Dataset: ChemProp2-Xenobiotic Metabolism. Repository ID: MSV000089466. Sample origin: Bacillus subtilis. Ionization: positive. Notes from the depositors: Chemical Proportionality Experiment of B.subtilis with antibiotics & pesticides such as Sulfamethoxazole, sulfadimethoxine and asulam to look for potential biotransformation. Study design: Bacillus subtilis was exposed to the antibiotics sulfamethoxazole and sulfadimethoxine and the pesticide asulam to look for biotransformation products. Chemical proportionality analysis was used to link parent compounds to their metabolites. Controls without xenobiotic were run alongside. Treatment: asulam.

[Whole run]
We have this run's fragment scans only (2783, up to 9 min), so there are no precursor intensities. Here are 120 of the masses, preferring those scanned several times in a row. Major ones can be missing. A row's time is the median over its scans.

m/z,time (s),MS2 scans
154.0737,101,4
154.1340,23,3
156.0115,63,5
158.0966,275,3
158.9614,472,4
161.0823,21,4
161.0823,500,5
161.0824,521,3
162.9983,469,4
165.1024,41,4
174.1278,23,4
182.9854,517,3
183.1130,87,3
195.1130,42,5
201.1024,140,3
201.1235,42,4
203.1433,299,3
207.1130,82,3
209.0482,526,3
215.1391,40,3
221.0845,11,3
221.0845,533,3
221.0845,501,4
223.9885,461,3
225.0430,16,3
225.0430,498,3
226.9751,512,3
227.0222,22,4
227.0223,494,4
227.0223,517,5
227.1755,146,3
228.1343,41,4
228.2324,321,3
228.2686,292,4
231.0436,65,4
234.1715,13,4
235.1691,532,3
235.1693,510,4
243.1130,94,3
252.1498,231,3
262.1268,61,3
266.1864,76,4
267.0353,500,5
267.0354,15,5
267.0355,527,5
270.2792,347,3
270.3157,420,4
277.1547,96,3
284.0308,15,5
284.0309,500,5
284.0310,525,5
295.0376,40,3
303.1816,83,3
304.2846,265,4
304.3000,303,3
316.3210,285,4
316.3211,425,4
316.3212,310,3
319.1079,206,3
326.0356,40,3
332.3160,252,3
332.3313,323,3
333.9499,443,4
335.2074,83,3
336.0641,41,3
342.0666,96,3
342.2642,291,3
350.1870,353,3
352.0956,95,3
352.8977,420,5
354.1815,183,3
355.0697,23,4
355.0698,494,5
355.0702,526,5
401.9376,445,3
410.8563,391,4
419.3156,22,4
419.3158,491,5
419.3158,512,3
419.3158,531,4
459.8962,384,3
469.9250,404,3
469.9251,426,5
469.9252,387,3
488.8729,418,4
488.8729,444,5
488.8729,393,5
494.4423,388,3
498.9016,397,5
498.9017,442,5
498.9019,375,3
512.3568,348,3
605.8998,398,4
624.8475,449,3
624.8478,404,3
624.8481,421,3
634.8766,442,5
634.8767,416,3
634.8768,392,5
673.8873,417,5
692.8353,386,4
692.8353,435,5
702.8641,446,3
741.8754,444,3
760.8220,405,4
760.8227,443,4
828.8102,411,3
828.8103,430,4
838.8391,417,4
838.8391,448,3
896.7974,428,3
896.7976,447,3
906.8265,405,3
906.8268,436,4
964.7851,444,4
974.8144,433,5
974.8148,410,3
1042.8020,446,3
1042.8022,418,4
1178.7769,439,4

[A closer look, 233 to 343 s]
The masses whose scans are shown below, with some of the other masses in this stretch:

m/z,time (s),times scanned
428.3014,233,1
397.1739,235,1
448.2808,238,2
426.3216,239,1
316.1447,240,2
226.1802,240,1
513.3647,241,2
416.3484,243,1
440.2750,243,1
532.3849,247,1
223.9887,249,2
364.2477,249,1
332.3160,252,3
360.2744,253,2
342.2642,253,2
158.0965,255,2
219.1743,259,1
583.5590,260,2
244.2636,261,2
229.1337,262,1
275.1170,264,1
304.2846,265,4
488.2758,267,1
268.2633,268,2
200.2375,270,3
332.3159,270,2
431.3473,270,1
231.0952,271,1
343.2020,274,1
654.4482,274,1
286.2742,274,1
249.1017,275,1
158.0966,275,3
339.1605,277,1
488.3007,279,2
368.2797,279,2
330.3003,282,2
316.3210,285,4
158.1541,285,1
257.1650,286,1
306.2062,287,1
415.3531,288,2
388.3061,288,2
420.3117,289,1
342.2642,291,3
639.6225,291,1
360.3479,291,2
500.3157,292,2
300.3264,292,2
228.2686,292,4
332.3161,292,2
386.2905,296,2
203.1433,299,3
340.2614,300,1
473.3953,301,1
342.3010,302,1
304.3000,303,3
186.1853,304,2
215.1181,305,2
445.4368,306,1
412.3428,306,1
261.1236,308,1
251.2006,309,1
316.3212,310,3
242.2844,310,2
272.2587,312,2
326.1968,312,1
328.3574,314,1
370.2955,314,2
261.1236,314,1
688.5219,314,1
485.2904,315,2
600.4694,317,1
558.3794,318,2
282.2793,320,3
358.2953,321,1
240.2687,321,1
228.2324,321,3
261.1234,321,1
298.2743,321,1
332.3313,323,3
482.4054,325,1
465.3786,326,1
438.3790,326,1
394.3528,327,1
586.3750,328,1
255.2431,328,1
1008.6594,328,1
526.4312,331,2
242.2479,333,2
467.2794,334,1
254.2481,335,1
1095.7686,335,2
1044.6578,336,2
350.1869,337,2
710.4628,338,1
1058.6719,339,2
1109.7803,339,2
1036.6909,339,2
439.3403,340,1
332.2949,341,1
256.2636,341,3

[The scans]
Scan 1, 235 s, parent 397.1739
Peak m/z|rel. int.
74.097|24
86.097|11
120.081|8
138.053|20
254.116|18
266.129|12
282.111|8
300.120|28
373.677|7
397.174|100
C20H26N2NaO5+; most likely C20H26N2O5 as [M+Na]+. No structure assigned. Class: Carboxylic acids and derivatives.
Ranked candidates for C20H26N2O5 [M+Na]+:
CC(C)CC(=O)C(=O)NC(Cc1ccccc1)C(=O)N1CCCC1C(=O)O (in silico) 0.07
CCC(C)C(=O)C(=O)NC(Cc1ccccc1)C(=O)N1CCCC1C(=O)O (in silico) 0.06
other 0.87

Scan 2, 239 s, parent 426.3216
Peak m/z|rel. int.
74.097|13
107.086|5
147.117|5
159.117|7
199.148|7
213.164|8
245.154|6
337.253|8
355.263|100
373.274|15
Composition C24H44NO5+; not identified further. Class: Steroids and steroid derivatives.

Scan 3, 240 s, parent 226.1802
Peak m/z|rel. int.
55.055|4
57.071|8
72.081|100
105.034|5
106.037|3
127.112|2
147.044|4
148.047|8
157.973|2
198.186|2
Fragments: 72.081 C4H10N+, 57.071 C4H9+. Composition C13H24NO2+; not identified further.

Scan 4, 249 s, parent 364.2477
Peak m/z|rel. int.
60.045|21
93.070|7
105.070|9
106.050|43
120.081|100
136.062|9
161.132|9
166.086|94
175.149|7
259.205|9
C21H34NO4+; most likely C21H33NO4 as [M+H]+. No structure assigned.
Ranked candidates for C21H33NO4 [M+H]+:
2-(12-hydroxydodecanoylamino)-3-phenylpropanoic acid, O=C(CCCCCCCCCCCO)NC(Cc1ccccc1)C(=O)O 0.08
other 0.92

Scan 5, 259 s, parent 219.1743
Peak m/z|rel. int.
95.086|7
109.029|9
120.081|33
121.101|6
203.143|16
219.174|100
By mass alone: 121.101 C9H13+, 95.086 C7H11+.

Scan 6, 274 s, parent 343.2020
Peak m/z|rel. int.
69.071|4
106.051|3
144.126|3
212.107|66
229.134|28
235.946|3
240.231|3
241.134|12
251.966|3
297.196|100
Best ion formula, uncertain: C20H27N2O3+.

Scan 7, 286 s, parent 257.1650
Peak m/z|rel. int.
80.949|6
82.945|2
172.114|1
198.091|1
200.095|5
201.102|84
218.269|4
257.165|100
C16H21N2O+; most likely C16H20N2O as [M+H]+. No structure assigned.

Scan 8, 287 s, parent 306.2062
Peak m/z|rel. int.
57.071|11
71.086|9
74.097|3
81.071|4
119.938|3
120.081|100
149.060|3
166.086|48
Assigned product ions: 166.086 C9H12NO2+, 120.081 C8H10N+. C18H28NO3+; most likely C18H27NO3 as [M+H]+. No structure assigned. Class: Carboxylic acids and derivatives.
Ranked candidates for C18H27NO3 [M+H]+:
Phe-C9:0, CCCCCCCCC(=O)NC(Cc1ccccc1)C(=O)O 0.29
other 0.71

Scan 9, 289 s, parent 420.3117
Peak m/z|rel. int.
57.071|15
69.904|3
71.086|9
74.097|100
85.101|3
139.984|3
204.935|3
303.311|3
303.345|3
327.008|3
Composition C25H42NO4+; not identified further.

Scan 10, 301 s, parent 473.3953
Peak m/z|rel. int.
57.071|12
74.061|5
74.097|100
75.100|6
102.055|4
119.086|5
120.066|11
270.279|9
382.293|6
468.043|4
Best ion formula, uncertain: C26H53N2O5+. Another ion of the same compound would help confirm this.

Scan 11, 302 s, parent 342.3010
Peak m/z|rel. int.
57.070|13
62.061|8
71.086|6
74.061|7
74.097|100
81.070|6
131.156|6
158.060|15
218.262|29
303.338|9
C20H40NO3+; most likely C20H39NO3 as [M+H]+. No structure assigned.

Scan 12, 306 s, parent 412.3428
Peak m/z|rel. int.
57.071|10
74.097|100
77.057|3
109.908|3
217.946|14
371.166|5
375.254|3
Composition C24H46NO4+; not identified further.

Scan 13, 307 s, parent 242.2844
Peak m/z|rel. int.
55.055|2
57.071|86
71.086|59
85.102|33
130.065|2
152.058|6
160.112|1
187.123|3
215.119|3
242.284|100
Assigned product ions: 85.102 C6H13+, 71.086 C5H11+, 57.071 C4H9+. Composition C16H36N+; not identified further. Class: Organonitrogen compounds.

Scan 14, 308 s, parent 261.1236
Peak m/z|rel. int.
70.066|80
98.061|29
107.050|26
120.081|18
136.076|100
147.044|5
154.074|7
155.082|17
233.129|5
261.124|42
Level 2: cyclo(tyrosyl-prolyl) | C14H16N2O3 | [M+H]+ | N1=C(O)C2CCCN2C(=O)C1Cc1ccc(O)cc1. Class: Organic acids and derivatives > Carboxylic acids and derivatives.

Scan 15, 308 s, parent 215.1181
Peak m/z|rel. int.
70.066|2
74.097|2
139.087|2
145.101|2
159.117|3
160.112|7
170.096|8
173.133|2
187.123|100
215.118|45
Composition C13H15N2O+; not identified further.

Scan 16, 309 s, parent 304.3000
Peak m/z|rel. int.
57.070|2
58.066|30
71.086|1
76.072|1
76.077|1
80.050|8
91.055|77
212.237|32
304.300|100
[M]+ of C21H38N: Benzododecinium, CCCCCCCCCCCC[N+](C)(C)Cc1ccccc1, or an isomer much like it. Class: Benzene and substituted derivatives.

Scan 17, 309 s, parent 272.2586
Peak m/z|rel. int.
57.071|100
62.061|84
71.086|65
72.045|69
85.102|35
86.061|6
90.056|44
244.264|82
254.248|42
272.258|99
[M+H]+ of NAE 14:0, C16H33NO2 (rule-based lipid annotation). The spectrum gives chain length, not branching or attachment site.

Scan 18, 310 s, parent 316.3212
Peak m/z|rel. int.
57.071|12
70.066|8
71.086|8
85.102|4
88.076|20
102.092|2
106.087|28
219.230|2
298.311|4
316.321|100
Composition C19H42NO2+; not identified further.

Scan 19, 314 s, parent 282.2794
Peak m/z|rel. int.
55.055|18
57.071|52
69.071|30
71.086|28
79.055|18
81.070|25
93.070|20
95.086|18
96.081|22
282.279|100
Fragments: 96.081 C6H10N+, 93.070 C7H9+, 81.070 C6H9+, 71.086 C5H11+, 69.071 C5H9+, 57.071 C4H9+. Composition C18H36NO+; not identified further.

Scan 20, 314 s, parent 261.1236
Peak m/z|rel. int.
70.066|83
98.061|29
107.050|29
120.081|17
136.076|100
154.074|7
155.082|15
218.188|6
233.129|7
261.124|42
The precursor loses CO (carbon monoxide) to 233.129. Characteristic ions: 136.076 tyrosine immonium, 107.050 hydroxybenzyl, 70.066 pyrrolinium (proline/pyrrolidine immonium). [M+H]+, C14H16N2O3, c1cc(CC2N=C(O)C3CCCN3C2=O)ccc1O, cyclo(tyrosyl-prolyl) [level 2]. Compound class: Organic acids and derivatives > Carboxylic acids and derivatives.

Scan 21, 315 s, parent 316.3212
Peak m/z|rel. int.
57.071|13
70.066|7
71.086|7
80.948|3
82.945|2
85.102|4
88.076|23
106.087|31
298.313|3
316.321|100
Composition C19H42NO2+; not identified further.

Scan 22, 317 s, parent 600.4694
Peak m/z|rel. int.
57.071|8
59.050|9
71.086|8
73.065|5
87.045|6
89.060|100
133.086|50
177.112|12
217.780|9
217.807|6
Tentative: Polidocanol (C30H62O10, [M+NH4]+), CCCCCCCCCCCCOCCOCCOCCOCCOCCOCCOCCOCCOCCO, or a close isomer. Chain, branch and double-bond positions are not determined. Compound class: Organooxygen compounds.

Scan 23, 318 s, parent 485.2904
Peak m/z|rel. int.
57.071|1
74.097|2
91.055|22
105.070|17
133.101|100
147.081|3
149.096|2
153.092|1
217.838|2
[M+H]+ of C29H40O6; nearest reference C12OC(c3ccc(CCC)cc3)OC(C(O)CO)C1OC(c1ccc(CCC)cc1)OC2CCC, or a close isomer. Class: Benzene and substituted derivatives.

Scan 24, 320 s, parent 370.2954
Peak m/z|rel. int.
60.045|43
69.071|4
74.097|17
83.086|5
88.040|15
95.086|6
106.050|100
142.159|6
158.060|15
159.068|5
Composition C21H40NO4+; not identified further. Class: Carboxylic acids and derivatives.

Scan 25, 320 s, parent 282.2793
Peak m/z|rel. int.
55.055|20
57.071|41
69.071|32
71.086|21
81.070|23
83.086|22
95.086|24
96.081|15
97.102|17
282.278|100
Composition C18H36NO+; not identified further.

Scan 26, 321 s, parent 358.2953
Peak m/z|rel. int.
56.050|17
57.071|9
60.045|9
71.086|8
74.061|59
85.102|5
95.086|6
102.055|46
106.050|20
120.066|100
Composition C20H40NO4+; not identified further. Class: Carboxylic acids and derivatives.

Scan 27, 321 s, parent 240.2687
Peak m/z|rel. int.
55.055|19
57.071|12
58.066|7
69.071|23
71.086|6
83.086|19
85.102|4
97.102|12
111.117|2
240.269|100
C16H34N+; most likely C16H33N as [M+H]+. No structure assigned.
Ranked candidates for C16H33N [M+H]+:
2-decyl-6-methylpiperidine, CCCCCCCCCCC1CCCC(C)N1 0.36
hexadec-7-en-1-amine, CCCCCCCCC=CCCCCCCN 0.09
other 0.55

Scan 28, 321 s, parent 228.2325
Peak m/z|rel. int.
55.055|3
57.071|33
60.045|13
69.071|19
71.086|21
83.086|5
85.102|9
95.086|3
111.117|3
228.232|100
C14H30NO+; most likely C14H29NO as [M+H]+. No structure assigned.
Ranked candidates for C14H29NO [M+H]+:
N-dodecylacetamide, CCCCCCCCCCCCNC(C)=O 0.12
Tetradecanamide, CCCCCCCCCCCCCC(N)=O 0.03
other 0.85

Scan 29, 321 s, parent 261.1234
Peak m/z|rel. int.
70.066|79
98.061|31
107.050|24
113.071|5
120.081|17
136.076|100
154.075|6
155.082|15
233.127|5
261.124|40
C14H16N2O3, seen as [M+H]+. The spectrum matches cyclo(tyrosyl-prolyl), O=C1C(Cc2ccc(O)cc2)N=C(O)C2CCCN12 (MSI level 2). (Organic acids and derivatives / Carboxylic acids and derivatives)

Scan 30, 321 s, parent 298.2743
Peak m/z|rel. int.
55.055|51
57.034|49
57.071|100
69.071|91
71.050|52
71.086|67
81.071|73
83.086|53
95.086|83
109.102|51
Fragments: 95.086 C7H11+, 69.071 C5H9+, 57.071 C4H9+. Composition C18H36NO2+; not identified further. May be an in-source fragment.

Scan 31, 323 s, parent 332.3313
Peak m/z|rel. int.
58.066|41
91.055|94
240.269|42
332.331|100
[M]+ of C23H42N: Benzyl-dimethyl-tetradecylammonium, CCCCCCCCCCCCCC[N+](C)(C)Cc1ccccc1, or an isomer much like it. Class: Benzene and substituted derivatives.

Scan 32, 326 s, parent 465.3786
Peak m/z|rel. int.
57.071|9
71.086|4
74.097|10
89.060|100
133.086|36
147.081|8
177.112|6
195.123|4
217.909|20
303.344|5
C25H53O7+; most likely C25H52O7 as [M+H]+. No structure assigned. Class: Organooxygen compounds.
Ranked candidates for C25H52O7 [M+H]+:
CCCCCCCCCCCCCOCCOCCOCCOCCOCCOCCO 0.51
CC(C)CCCCCCCCCCOCCOCCOCCOCCOCCOCCO 0.04
other 0.45

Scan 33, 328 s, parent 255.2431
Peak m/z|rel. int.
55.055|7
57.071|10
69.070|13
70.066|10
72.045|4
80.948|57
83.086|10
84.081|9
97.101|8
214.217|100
Composition C15H31N2O+; not identified further. Another ion of the same compound would help confirm this.

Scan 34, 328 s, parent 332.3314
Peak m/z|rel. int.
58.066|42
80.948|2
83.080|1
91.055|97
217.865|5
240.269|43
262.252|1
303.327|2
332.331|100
Assigned product ions: 240.269 C16H34N+, 91.055 C7H7+, 58.066 C3H8N+. [M]+ of C23H42N: Benzyl-dimethyl-tetradecylammonium, CCCCCCCCCCCCCC[N+](C)(C)Cc1ccccc1, or an isomer much like it. Class: Benzene and substituted derivatives.

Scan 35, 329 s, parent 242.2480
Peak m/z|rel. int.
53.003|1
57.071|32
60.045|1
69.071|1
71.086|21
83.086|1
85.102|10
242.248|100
Composition C15H32NO+; not identified further.

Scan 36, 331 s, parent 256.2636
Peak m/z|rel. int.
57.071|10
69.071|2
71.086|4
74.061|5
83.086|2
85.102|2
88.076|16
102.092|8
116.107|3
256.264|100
Composition C16H34NO+; not identified further. Class: Fatty Acyls. May be an in-source fragment.

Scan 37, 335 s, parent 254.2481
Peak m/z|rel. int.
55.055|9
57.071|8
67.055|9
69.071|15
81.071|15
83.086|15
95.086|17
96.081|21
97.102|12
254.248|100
C16H32NO+; most likely C16H31NO as [M+H]+. No structure assigned.

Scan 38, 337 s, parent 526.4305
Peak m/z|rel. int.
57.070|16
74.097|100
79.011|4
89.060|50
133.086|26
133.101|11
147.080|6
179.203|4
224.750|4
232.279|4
Peaks explained: 133.101 C10H13+, 57.070 C4H9+. Composition C27H60NO8+; not identified further. Class: Organooxygen compounds.

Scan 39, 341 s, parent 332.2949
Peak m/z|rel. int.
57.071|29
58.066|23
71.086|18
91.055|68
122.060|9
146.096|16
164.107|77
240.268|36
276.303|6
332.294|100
Composition C22H38NO+; not identified further.
Ranked candidates:
dodecyl-dimethyl-phenacylazanium, CCCCCCCCCCCC[N+](C)(C)CC(=O)c1ccccc1 as [M]+ 0.28
CCCCCCCCCCCCNC(=O)c1ccc(CCC)cc1 as [M+H]+ (in silico) 0.03
other 0.69

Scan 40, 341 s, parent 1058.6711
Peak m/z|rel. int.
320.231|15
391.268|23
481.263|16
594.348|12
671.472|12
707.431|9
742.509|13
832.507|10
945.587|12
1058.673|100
Composition C53H93N7NaO13+; not identified further. Class: Peptidomimetics.

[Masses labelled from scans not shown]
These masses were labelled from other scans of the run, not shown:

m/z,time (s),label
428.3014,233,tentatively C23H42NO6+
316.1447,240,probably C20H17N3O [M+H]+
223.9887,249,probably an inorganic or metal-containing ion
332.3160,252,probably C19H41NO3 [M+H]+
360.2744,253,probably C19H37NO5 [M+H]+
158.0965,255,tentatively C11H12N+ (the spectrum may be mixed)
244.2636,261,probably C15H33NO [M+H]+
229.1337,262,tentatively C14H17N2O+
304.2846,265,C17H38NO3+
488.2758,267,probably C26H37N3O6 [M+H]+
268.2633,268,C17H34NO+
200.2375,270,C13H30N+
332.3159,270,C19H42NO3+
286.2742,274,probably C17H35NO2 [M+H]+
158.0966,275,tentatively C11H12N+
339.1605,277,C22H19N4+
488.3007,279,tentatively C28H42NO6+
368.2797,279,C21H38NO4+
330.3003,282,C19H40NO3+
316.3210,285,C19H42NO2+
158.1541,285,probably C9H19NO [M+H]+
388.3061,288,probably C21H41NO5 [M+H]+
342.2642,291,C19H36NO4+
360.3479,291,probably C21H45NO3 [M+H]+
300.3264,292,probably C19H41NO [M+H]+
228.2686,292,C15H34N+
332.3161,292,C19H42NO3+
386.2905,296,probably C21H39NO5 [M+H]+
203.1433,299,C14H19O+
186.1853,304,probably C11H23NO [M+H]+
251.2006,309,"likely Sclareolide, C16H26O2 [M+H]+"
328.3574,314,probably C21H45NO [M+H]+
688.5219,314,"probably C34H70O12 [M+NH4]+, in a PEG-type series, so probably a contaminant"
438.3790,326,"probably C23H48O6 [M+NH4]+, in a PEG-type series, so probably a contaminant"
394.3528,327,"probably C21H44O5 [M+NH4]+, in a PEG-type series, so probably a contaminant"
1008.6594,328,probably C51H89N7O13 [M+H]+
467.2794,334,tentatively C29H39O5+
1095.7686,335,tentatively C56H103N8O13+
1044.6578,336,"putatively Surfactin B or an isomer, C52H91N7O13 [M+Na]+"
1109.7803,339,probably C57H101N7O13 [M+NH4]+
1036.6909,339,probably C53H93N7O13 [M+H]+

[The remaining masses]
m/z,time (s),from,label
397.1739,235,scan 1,probably C20H26N2O5 [M+Na]+
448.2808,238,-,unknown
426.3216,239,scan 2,C24H44NO5+
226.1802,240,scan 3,C13H24NO2+
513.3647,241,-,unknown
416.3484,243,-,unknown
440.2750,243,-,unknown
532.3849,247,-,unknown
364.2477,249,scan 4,probably C21H33NO4 [M+H]+
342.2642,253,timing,probably [M+H-H2O]+ of the molecule that gives 360.2744 (C19H37NO5)
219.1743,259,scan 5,unknown
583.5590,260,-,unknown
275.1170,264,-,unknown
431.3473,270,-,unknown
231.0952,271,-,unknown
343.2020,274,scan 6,tentatively C20H27N2O3+
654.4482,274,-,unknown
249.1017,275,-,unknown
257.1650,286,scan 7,probably C16H20N2O [M+H]+
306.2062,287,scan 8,probably C18H27NO3 [M+H]+
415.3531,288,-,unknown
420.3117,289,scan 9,C25H42NO4+
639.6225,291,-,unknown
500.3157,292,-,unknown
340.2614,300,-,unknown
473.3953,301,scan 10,tentatively C26H53N2O5+
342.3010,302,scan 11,probably C20H39NO3 [M+H]+
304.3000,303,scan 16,"Benzododecinium or an isomer, C21H38N [M]+, usually a lab contaminant"
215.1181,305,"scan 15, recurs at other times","C13H15N2O+ (perhaps background, or a peak's tail)"
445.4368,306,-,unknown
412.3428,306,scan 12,C24H46NO4+
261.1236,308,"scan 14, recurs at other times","putatively cyclo(tyrosyl-prolyl), C14H16N2O3 [M+H]+ (perhaps background, or a peak's tail)"
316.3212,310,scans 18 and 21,C19H42NO2+
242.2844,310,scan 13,C16H36N+
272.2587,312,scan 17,"NAE 14:0, C16H33NO2 [M+H]+"
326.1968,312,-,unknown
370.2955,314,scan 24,C21H40NO4+
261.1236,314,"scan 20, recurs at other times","putatively cyclo(tyrosyl-prolyl), C14H16N2O3 [M+H]+ (perhaps background, or a peak's tail)"
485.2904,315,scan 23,"tentatively CCCc1ccc(C2OC(C(O)CO)C3OC(c4ccc(CCC)cc4)OC(CCC)C3O2)cc1 or an isomer, C29H40O6 [M+H]+"
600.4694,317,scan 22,"tentatively Polidocanol or an isomer, C30H62O10 [M+NH4]+, usually a lab contaminant"
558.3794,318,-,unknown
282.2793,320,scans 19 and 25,C18H36NO+
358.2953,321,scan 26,C20H40NO4+
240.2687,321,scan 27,probably C16H33N [M+H]+
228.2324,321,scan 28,probably C14H29NO [M+H]+
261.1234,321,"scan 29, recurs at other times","putatively cyclo(tyrosyl-prolyl), C14H16N2O3 [M+H]+ (perhaps background, or a peak's tail)"
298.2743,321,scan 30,C18H36NO2+
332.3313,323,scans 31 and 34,"Benzyl-dimethyl-tetradecylammonium or an isomer, C23H42N [M]+, usually a lab contaminant"
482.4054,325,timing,probably [M+NH4]+ of the molecule that gives 465.3786 (C25H52O7)
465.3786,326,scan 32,probably C25H52O7 [M+H]+
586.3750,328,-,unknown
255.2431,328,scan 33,probably C15H31N2O+
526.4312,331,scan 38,"C27H60NO8+, in a PEG-type series, so probably a contaminant"
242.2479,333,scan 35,C15H32NO+
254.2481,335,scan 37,probably C16H31NO [M+H]+
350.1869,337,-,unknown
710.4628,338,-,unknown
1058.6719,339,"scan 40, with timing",probably [M+Na]+ of the molecule that gives 1036.6909 (C53H93N7O13)
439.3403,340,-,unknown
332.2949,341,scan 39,C22H38NO+
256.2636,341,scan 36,C16H34NO+

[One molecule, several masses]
- At 253 s, 2 masses probably come from one molecule, C19H37NO5: 360.2744 [M+H]+ and 342.2642 [M+H-H2O]+.
- At 326 s, 2 masses probably come from one molecule, C25H52O7: 465.3786 [M+H]+ and 482.4054 [M+NH4]+.
- At 339 s, 2 masses probably come from one molecule, C53H93N7O13: 1036.6909 [M+H]+ and 1058.6719 [M+Na]+.